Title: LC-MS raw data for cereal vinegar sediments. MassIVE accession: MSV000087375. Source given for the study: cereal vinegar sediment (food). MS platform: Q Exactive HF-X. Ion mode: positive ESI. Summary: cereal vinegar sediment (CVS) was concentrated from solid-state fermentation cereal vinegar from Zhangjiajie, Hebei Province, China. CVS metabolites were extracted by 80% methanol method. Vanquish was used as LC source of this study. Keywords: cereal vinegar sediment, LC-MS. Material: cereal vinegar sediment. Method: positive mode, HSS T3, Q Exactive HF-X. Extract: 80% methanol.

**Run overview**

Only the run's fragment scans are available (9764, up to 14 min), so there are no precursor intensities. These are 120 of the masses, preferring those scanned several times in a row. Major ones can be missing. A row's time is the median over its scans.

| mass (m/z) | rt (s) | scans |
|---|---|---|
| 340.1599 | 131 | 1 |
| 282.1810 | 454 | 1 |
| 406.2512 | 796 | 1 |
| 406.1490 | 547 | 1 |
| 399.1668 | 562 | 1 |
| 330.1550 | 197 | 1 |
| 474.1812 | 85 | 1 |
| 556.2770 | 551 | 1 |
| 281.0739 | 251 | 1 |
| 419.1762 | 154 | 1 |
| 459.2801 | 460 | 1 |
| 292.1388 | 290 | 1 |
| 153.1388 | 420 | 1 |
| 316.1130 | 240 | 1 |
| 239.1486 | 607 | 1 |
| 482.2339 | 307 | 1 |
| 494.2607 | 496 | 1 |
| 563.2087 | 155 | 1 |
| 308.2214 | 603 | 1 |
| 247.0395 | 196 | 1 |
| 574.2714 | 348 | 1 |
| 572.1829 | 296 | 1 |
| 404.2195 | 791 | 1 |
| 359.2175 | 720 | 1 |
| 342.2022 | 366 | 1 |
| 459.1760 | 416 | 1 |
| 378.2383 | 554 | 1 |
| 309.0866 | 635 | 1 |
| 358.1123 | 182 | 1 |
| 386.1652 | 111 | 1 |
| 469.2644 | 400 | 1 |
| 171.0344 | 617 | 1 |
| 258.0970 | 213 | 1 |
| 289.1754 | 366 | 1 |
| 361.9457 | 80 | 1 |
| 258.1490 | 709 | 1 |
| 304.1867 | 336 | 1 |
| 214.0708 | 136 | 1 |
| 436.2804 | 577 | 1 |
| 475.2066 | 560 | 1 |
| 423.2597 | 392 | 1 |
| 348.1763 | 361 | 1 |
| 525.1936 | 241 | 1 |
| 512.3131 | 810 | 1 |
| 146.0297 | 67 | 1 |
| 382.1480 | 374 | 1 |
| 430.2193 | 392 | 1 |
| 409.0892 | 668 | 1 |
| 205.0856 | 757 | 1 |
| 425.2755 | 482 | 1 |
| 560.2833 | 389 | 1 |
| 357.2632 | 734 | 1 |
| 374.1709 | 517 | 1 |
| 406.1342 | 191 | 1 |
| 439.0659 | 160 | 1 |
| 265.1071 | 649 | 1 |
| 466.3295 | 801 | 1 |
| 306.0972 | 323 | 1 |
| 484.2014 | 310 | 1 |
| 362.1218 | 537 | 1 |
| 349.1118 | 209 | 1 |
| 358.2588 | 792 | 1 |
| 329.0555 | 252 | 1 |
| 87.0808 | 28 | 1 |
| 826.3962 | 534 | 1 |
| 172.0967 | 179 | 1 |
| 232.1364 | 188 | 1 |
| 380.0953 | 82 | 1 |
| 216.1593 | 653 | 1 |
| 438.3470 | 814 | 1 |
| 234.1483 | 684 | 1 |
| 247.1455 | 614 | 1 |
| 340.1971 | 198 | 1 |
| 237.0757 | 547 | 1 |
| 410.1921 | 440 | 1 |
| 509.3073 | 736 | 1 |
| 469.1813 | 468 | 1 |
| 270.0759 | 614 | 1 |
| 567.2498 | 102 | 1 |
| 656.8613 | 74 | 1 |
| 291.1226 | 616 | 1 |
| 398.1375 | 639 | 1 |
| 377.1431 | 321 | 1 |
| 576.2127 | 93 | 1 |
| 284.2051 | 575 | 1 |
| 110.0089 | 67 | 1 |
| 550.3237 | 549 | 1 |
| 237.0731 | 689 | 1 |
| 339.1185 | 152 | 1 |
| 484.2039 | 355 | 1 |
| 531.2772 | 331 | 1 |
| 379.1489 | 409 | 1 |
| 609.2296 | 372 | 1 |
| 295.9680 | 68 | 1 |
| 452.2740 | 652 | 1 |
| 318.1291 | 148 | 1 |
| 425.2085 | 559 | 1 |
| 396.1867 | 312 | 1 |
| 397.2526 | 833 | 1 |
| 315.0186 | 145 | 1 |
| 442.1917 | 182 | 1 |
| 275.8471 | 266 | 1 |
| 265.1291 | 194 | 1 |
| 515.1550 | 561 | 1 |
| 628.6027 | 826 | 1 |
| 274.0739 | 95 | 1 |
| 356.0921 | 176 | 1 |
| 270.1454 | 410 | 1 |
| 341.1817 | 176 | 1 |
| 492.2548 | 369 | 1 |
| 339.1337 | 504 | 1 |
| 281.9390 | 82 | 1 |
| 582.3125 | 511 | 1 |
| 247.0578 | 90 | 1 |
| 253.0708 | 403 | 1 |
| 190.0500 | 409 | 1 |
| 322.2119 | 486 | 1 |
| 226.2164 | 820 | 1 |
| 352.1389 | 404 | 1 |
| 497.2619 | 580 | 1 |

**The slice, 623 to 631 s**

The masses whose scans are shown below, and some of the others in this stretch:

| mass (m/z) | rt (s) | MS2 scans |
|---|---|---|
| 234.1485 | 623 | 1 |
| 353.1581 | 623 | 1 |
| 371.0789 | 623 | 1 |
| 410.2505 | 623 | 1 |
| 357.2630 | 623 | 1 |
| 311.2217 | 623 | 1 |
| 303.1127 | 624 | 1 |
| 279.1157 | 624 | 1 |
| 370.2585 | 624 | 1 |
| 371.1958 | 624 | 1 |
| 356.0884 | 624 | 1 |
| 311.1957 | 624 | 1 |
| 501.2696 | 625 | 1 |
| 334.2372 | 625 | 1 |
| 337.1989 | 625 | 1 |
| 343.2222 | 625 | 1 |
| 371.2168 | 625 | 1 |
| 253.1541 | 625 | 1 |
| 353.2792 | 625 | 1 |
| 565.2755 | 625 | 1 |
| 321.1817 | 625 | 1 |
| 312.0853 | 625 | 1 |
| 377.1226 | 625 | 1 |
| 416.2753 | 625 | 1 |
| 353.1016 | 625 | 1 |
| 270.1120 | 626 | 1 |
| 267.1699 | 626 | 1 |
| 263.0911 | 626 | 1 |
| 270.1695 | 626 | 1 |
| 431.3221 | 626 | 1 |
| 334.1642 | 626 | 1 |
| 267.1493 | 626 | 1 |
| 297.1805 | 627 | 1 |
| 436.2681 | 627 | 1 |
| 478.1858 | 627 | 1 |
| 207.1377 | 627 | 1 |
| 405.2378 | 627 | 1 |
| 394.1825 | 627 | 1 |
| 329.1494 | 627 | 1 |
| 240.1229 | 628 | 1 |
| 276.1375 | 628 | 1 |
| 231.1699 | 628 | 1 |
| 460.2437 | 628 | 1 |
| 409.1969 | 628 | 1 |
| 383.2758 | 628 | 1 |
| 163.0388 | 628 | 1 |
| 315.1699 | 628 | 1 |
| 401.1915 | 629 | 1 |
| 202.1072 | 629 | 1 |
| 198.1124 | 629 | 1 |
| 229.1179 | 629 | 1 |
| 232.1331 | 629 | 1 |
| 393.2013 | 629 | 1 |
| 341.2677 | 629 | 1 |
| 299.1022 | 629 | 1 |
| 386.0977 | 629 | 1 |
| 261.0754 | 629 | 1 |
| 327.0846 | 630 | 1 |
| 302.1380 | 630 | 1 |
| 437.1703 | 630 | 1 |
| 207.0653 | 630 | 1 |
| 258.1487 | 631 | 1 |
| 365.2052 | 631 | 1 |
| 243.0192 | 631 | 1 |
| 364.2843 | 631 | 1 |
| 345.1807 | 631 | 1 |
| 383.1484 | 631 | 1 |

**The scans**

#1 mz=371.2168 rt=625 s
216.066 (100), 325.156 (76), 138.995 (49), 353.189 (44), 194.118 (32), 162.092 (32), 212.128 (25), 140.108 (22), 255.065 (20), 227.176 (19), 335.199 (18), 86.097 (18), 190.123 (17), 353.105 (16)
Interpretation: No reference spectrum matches. No formula scored well. Losses from the precursor: 2 H2O to 335.199. Fragments with one fitting formula: 140.108 C8H14NO+, 86.097 C5H12N+.

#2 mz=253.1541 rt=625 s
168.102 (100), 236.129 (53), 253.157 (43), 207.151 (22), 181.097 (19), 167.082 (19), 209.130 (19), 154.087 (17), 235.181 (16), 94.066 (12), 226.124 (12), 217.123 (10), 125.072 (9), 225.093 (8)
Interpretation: Ion formula probably C13H21N2O3+.
Annotated peaks: 94.066: C6H8N+; 125.072: C6H9N2O+; 154.087: C8H12NO2+; 167.082: C8H11N2O2+; 168.102: C9H14NO2+; 181.097: C9H13N2O2+; 207.151: C12H19N2O+; 209.130: C11H17N2O2+; 236.129: C13H18NO3+; 253.157: C13H21N2O3+ (precursor)

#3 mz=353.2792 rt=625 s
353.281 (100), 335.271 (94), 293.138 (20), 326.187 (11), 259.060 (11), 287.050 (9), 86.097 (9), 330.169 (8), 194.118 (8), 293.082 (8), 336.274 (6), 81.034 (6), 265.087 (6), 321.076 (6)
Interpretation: Ion formula probably C20H37N2O3+.
Annotated peaks: 81.034: C5H5O+; 86.097: C5H12N+; 194.118: C11H16NO2+; 335.271: C20H35N2O2+; 353.281: C20H37N2O3+ (precursor)

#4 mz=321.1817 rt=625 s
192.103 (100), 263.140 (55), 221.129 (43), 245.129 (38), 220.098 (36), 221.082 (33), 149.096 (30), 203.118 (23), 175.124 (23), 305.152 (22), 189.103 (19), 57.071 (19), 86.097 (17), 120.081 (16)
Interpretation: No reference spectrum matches. Ranked ion formulas (unconfirmed): C17H25N2O4+, score 0.10. Losses from the precursor: C6H10O4 to 175.124. Fragments with one fitting formula: 149.096 C10H13O+, 120.081 C8H10N+, 86.097 C5H12N+, 57.071 C4H9+.

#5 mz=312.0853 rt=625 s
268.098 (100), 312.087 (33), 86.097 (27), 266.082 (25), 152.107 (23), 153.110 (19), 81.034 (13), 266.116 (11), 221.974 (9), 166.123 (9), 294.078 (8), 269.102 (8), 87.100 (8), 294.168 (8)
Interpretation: Ion formula probably C15H15NNaO5+. This ion alone may not settle the call.

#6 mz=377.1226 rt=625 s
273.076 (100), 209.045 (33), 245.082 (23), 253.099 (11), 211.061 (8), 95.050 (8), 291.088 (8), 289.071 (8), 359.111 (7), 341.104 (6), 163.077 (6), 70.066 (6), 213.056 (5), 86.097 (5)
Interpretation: Ion C19H21O8+, likely [M+H]+ of C19H20O8; structure open.
Annotated peaks: 95.050: C6H7O+; 163.077: C10H11O2+; 209.045: C10H9O5+; 211.061: C10H11O5+; 213.056: C13H9O3+; 245.082: C14H13O4+; 273.076: C15H13O5+; 291.088: C15H15O6+; 341.104: C19H17O6+

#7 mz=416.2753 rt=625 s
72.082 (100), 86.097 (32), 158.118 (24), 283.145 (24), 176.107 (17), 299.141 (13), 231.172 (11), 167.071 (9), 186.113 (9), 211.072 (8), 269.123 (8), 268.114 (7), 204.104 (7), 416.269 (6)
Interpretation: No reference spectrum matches. Ranked ion formulas (unconfirmed): C20H38N3O6+, score 0.29. Fragments with one fitting formula: 167.071 C9H11O3+, 86.097 C5H12N+, 72.082 C4H10N+.

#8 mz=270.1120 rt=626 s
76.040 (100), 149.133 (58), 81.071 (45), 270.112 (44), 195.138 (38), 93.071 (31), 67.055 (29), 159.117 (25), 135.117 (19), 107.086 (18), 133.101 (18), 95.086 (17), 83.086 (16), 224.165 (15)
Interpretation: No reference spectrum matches. No formula scored well. Fragments with one fitting formula: 159.117 C12H15+, 135.117 C10H15+, 133.101 C10H13+, 107.086 C8H11+, 95.086 C7H11+, 93.071 C7H9+, 83.086 C6H11+, 81.071 C6H9+, 76.040 C2H6NO2+, 67.055 C5H7+.

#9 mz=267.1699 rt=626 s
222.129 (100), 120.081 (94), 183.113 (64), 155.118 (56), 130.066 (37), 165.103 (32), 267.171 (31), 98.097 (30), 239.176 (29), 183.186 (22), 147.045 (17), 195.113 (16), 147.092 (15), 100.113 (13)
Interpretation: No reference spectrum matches. No formula scored well. Losses from the precursor: CO to 239.176. Fragments with one fitting formula: 165.103 C9H13N2O+, 155.118 C8H15N2O+, 147.092 C9H11N2+, 120.081 C8H10N+, 100.113 C6H14N+, 98.097 C6H12N+.

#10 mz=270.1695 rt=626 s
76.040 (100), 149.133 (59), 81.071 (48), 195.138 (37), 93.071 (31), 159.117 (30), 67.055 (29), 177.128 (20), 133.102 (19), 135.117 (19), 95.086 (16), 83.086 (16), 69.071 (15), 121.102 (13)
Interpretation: The ion is C14H24NO4+. Likely class: Carboxylic acids and derivatives.
Annotated peaks: 67.055: C5H7+; 69.071: C5H9+; 76.040: C2H6NO2+; 81.071: C6H9+; 83.086: C6H11+; 93.071: C7H9+; 95.086: C7H11+; 121.102: C9H13+; 133.102: C10H13+; 135.117: C10H15+; 149.133: C11H17+; 159.117: C12H15+; 177.128: C12H17O+; 195.138: C12H19O2+

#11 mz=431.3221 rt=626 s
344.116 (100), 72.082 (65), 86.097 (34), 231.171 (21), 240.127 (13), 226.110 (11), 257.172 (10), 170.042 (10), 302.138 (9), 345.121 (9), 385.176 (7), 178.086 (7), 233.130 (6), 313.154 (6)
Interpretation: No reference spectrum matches. No formula scored well. Fragments with one fitting formula: 86.097 C5H12N+, 72.082 C4H10N+.

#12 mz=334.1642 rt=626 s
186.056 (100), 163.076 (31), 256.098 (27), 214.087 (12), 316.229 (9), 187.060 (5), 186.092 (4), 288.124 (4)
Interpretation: Formula only (level 4): C18H23NO5, [M+H]+.
Annotated peaks: 163.076: C10H11O2+; 186.056: C11H8NO2+; 186.092: C12H12NO+; 214.087: C13H12NO2+; 256.098: C15H14NO3+; 288.124: C16H18NO4+

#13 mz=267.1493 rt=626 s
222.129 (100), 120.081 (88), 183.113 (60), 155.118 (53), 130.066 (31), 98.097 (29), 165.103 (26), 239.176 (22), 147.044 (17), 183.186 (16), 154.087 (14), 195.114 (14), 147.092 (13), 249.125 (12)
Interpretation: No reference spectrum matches. No formula scored well. Losses from the precursor: CH3NO to 222.129. Fragments with one fitting formula: 165.103 C9H13N2O+, 147.092 C9H11N2+, 130.066 C9H8N+, 120.081 C8H10N+, 98.097 C6H12N+.

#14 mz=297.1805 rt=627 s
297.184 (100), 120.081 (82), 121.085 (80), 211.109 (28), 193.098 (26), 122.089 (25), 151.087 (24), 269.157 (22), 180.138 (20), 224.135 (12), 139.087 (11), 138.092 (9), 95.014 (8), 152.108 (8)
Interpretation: Ion C15H25N2O4+, likely [M+H]+ of C15H24N2O4; structure open. A better scan would help confirm this.
Annotated peaks: 95.014: C5H3O2+; 120.081: C8H10N+; 138.092: C8H12NO+; 139.087: C7H11N2O+; 151.087: C8H11N2O+; 152.108: C9H14NO+; 180.138: C11H18NO+; 193.098: C10H13N2O2+; 211.109: C10H15N2O3+; 297.184: C15H25N2O4+ (precursor)

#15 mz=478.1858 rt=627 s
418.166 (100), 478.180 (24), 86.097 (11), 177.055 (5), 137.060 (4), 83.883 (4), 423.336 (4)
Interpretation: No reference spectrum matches. Ranked ion formulas (unconfirmed): C27H28NO7+, score 0.80. The first would be C27H27NO7 as [M+H]+. Under C27H28NO7+: peaks explained: 418.166 C25H24NO5+, 177.055 C10H9O3+, 137.060 C8H9O2+, 86.097 C5H12N+. Losses from the precursor: C2H4O2 to 418.166.

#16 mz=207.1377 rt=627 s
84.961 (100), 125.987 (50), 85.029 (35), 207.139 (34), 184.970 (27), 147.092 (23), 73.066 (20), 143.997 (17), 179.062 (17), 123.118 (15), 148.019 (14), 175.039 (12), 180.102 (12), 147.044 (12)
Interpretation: Ion formula probably C13H19O2+. Much of the strong signal is not assigned to this ion.

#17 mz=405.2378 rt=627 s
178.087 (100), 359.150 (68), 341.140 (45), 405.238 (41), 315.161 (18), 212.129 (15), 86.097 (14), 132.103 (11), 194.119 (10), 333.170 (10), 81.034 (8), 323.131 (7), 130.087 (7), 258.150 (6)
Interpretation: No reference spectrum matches. No formula scored well. Fragments with one fitting formula: 132.103 C6H14NO2+, 130.087 C6H12NO2+, 86.097 C5H12N+, 81.034 C5H5O+.

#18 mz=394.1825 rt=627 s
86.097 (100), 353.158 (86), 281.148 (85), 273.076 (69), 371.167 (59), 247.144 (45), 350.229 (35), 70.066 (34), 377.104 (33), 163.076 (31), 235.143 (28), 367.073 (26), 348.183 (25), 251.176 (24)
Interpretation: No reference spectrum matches. No formula scored well. Fragments with one fitting formula: 86.097 C5H12N+, 70.066 C4H8N+.

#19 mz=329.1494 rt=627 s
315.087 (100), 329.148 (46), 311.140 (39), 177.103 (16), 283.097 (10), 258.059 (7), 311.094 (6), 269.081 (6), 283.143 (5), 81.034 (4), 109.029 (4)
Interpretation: Ion formula probably C18H21N2O4+. This ion alone may not settle the call.

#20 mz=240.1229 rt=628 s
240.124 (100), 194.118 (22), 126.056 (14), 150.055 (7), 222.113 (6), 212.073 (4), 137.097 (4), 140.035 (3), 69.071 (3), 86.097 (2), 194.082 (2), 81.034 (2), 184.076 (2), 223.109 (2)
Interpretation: Ion C12H18NO4+, likely [M+H]+ of C12H17NO4; structure open.
Annotated peaks: 69.071: C5H9+; 81.034: C5H5O+; 86.097: C5H12N+; 126.056: C6H8NO2+; 137.097: C9H13O+; 140.035: C6H6NO3+; 150.055: C8H8NO2+; 194.082: C10H12NO3+; 194.118: C11H16NO2+; 222.113: C12H16NO3+; 240.124: C12H18NO4+ (precursor)

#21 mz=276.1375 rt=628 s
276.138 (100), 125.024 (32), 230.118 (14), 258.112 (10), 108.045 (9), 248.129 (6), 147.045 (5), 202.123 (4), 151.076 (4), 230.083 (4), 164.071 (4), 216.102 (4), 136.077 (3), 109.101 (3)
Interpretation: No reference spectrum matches. No formula scored well. Fragments with one fitting formula: 136.077 C8H10NO+, 109.101 C8H13+, 108.045 C6H6NO+.

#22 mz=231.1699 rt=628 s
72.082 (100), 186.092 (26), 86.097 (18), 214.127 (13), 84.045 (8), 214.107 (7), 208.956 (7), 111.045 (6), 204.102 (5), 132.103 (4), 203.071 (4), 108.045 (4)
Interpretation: Ion C11H23N2O3+, likely [M+H]+ of C11H22N2O3; structure open.
Annotated peaks: 72.082: C4H10N+; 84.045: C4H6NO+; 86.097: C5H12N+; 108.045: C6H6NO+; 111.045: C6H7O2+; 132.103: C6H14NO2+

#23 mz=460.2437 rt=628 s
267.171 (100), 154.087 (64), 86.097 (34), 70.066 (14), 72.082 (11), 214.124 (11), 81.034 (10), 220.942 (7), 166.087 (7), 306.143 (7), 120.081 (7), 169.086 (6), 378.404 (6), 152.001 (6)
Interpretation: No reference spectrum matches. Ranked ion formulas (unconfirmed): C24H34N3O6+, score 0.66. The first would be C24H33N3O6 as [M+H]+. Under C24H34N3O6+: assigned ions: 267.171 C14H23N2O3+, 214.124 C14H16NO+, 169.086 C9H13O3+, 166.087 C9H12NO2+, 154.087 C8H12NO2+, 120.081 C8H10N+, 86.097 C5H12N+, 81.034 C5H5O+, 72.082 C4H10N+, 70.066 C4H8N+.

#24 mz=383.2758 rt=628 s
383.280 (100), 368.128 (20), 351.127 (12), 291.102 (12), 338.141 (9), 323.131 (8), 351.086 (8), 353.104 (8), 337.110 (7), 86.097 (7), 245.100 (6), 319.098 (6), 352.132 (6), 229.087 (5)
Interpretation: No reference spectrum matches. No formula scored well. Fragments with one fitting formula: 86.097 C5H12N+.

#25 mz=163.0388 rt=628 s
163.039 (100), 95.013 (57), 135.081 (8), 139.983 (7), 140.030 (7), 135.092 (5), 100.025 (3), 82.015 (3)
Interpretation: Ion C9H7O3+, likely [M+H]+ of C9H6O3; structure open.
Annotated peaks: 95.013: C5H3O2+; 163.039: C9H7O3+ (precursor)

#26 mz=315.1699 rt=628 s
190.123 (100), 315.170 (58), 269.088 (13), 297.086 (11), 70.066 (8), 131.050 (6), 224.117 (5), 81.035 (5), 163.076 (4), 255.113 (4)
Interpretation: The ion is C18H23N2O3+.
Annotated peaks: 70.066: C4H8N+; 81.035: C5H5O+; 131.050: C9H7O+; 163.076: C10H11O2+; 190.123: C12H16NO+; 315.170: C18H23N2O3+ (precursor)

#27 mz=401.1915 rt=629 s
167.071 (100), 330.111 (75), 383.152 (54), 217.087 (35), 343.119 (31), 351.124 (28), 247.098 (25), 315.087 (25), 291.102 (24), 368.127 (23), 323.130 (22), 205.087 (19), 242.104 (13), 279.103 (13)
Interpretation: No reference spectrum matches. No formula scored well.

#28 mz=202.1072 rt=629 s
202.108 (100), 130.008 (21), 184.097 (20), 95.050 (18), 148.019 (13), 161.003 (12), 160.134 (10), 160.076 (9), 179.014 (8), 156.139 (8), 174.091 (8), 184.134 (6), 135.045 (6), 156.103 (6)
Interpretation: Ion formula probably C9H16NO4+.

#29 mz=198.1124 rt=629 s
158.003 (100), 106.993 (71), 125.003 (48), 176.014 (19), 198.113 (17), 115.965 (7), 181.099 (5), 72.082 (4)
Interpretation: Ion formula probably C10H16NO3+. This spectrum alone may not be enough to confirm it. Much of the strong signal is not assigned to this ion.

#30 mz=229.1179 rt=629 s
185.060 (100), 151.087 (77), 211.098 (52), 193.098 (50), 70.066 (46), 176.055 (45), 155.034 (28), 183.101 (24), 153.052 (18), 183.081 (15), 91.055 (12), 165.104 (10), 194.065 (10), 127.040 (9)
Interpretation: The ion is C10H17N2O4+. A better scan would help confirm this.

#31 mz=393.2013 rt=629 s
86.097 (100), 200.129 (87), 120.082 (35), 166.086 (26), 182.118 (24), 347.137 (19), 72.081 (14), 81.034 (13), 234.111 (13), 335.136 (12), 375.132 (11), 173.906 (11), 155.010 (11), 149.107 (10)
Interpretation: Ion C20H29N2O6+, likely [M+H]+ of C20H28N2O6; structure open.
Annotated peaks: 72.081: C4H10N+; 81.034: C5H5O+; 86.097: C5H12N+; 120.082: C8H10N+; 155.010: C5H3N2O4+; 182.118: C10H16NO2+; 200.129: C10H18NO3+; 347.137: C18H21NO6+•

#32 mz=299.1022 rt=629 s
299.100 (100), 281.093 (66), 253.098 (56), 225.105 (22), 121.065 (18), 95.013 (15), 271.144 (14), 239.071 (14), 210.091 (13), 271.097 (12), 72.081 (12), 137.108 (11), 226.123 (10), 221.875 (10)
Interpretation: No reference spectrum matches. No formula scored well. Losses from the precursor: H2O to 281.093, CH2O2 to 253.098. Fragments with one fitting formula: 137.108 C8H13N2+, 121.065 C8H9O+, 95.013 C5H3O2+, 72.081 C4H10N+.

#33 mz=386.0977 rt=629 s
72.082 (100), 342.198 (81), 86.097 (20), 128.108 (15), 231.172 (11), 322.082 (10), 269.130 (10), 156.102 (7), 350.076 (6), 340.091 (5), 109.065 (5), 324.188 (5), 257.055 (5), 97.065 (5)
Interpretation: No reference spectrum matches. No formula scored well. Losses from the precursor: CH2O2 + H2O to 322.082. Fragments with one fitting formula: 128.108 C7H14NO+, 109.065 C7H9O+, 86.097 C5H12N+, 72.082 C4H10N+.

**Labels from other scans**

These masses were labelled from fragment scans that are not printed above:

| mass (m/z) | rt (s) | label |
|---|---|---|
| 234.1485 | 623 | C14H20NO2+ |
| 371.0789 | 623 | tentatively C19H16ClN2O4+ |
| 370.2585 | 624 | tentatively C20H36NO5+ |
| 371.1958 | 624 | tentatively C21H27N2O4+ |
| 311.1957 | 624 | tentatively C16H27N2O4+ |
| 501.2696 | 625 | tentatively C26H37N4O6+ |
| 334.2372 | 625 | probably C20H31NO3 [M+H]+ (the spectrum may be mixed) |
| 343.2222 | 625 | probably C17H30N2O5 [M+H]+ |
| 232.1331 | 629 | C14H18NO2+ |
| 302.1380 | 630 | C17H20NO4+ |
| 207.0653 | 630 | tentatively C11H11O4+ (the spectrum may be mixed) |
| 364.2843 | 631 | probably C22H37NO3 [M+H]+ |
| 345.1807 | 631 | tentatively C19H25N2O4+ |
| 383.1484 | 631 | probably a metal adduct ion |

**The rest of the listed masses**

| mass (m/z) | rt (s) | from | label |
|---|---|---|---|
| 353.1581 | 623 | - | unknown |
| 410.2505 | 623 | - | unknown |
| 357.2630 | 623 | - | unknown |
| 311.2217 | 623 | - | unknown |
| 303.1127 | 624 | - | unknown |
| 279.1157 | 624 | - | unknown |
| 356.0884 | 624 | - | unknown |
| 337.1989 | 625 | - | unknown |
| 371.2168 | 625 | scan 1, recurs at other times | unknown (perhaps background, or a peak's tail) |
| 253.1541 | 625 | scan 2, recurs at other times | tentatively C13H21N2O3+ (perhaps background, or a peak's tail) |
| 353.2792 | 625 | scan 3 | tentatively C20H37N2O3+ |
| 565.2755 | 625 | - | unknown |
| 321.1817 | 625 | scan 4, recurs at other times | unknown (perhaps background, or a peak's tail) |
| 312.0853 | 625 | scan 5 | tentatively C15H15NNaO5+ |
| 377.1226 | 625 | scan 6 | probably C19H20O8 [M+H]+ |
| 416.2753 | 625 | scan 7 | unknown |
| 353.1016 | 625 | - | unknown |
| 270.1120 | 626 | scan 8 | unknown |
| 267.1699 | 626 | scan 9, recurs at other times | unknown (perhaps background, or a peak's tail) |
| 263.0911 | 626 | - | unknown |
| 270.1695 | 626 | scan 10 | C14H24NO4+ |
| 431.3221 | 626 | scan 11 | unknown |
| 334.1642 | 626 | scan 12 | probably C18H23NO5 [M+H]+ |
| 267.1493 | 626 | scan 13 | unknown |
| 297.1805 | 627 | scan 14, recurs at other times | probably C15H24N2O4 [M+H]+ (perhaps background, or a peak's tail) |
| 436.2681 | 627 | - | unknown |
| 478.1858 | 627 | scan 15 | unknown |
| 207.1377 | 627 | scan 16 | tentatively C13H19O2+ (the spectrum may be mixed) |
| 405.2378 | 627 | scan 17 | unknown |
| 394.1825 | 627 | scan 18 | unknown |
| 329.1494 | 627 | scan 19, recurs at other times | tentatively C18H21N2O4+ (perhaps background, or a peak's tail) |
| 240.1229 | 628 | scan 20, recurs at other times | probably C12H17NO4 [M+H]+ (perhaps background, or a peak's tail) |
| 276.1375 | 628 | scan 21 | unknown |
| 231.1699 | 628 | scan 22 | probably C11H22N2O3 [M+H]+ |
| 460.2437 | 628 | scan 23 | unknown |
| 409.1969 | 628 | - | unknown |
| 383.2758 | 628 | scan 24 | unknown |
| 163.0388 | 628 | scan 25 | probably C9H6O3 [M+H]+ |
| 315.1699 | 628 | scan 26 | C18H23N2O3+ |
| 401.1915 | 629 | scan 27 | unknown |
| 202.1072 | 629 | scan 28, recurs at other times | tentatively C9H16NO4+ (perhaps background, or a peak's tail) |
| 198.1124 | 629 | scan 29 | tentatively C10H16NO3+ (the spectrum may be mixed) |
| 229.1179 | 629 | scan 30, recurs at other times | probably C10H17N2O4+ (perhaps background, or a peak's tail) |
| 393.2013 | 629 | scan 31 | probably C20H28N2O6 [M+H]+ |
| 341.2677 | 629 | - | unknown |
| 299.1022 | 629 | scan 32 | unknown |
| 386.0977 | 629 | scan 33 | unknown |
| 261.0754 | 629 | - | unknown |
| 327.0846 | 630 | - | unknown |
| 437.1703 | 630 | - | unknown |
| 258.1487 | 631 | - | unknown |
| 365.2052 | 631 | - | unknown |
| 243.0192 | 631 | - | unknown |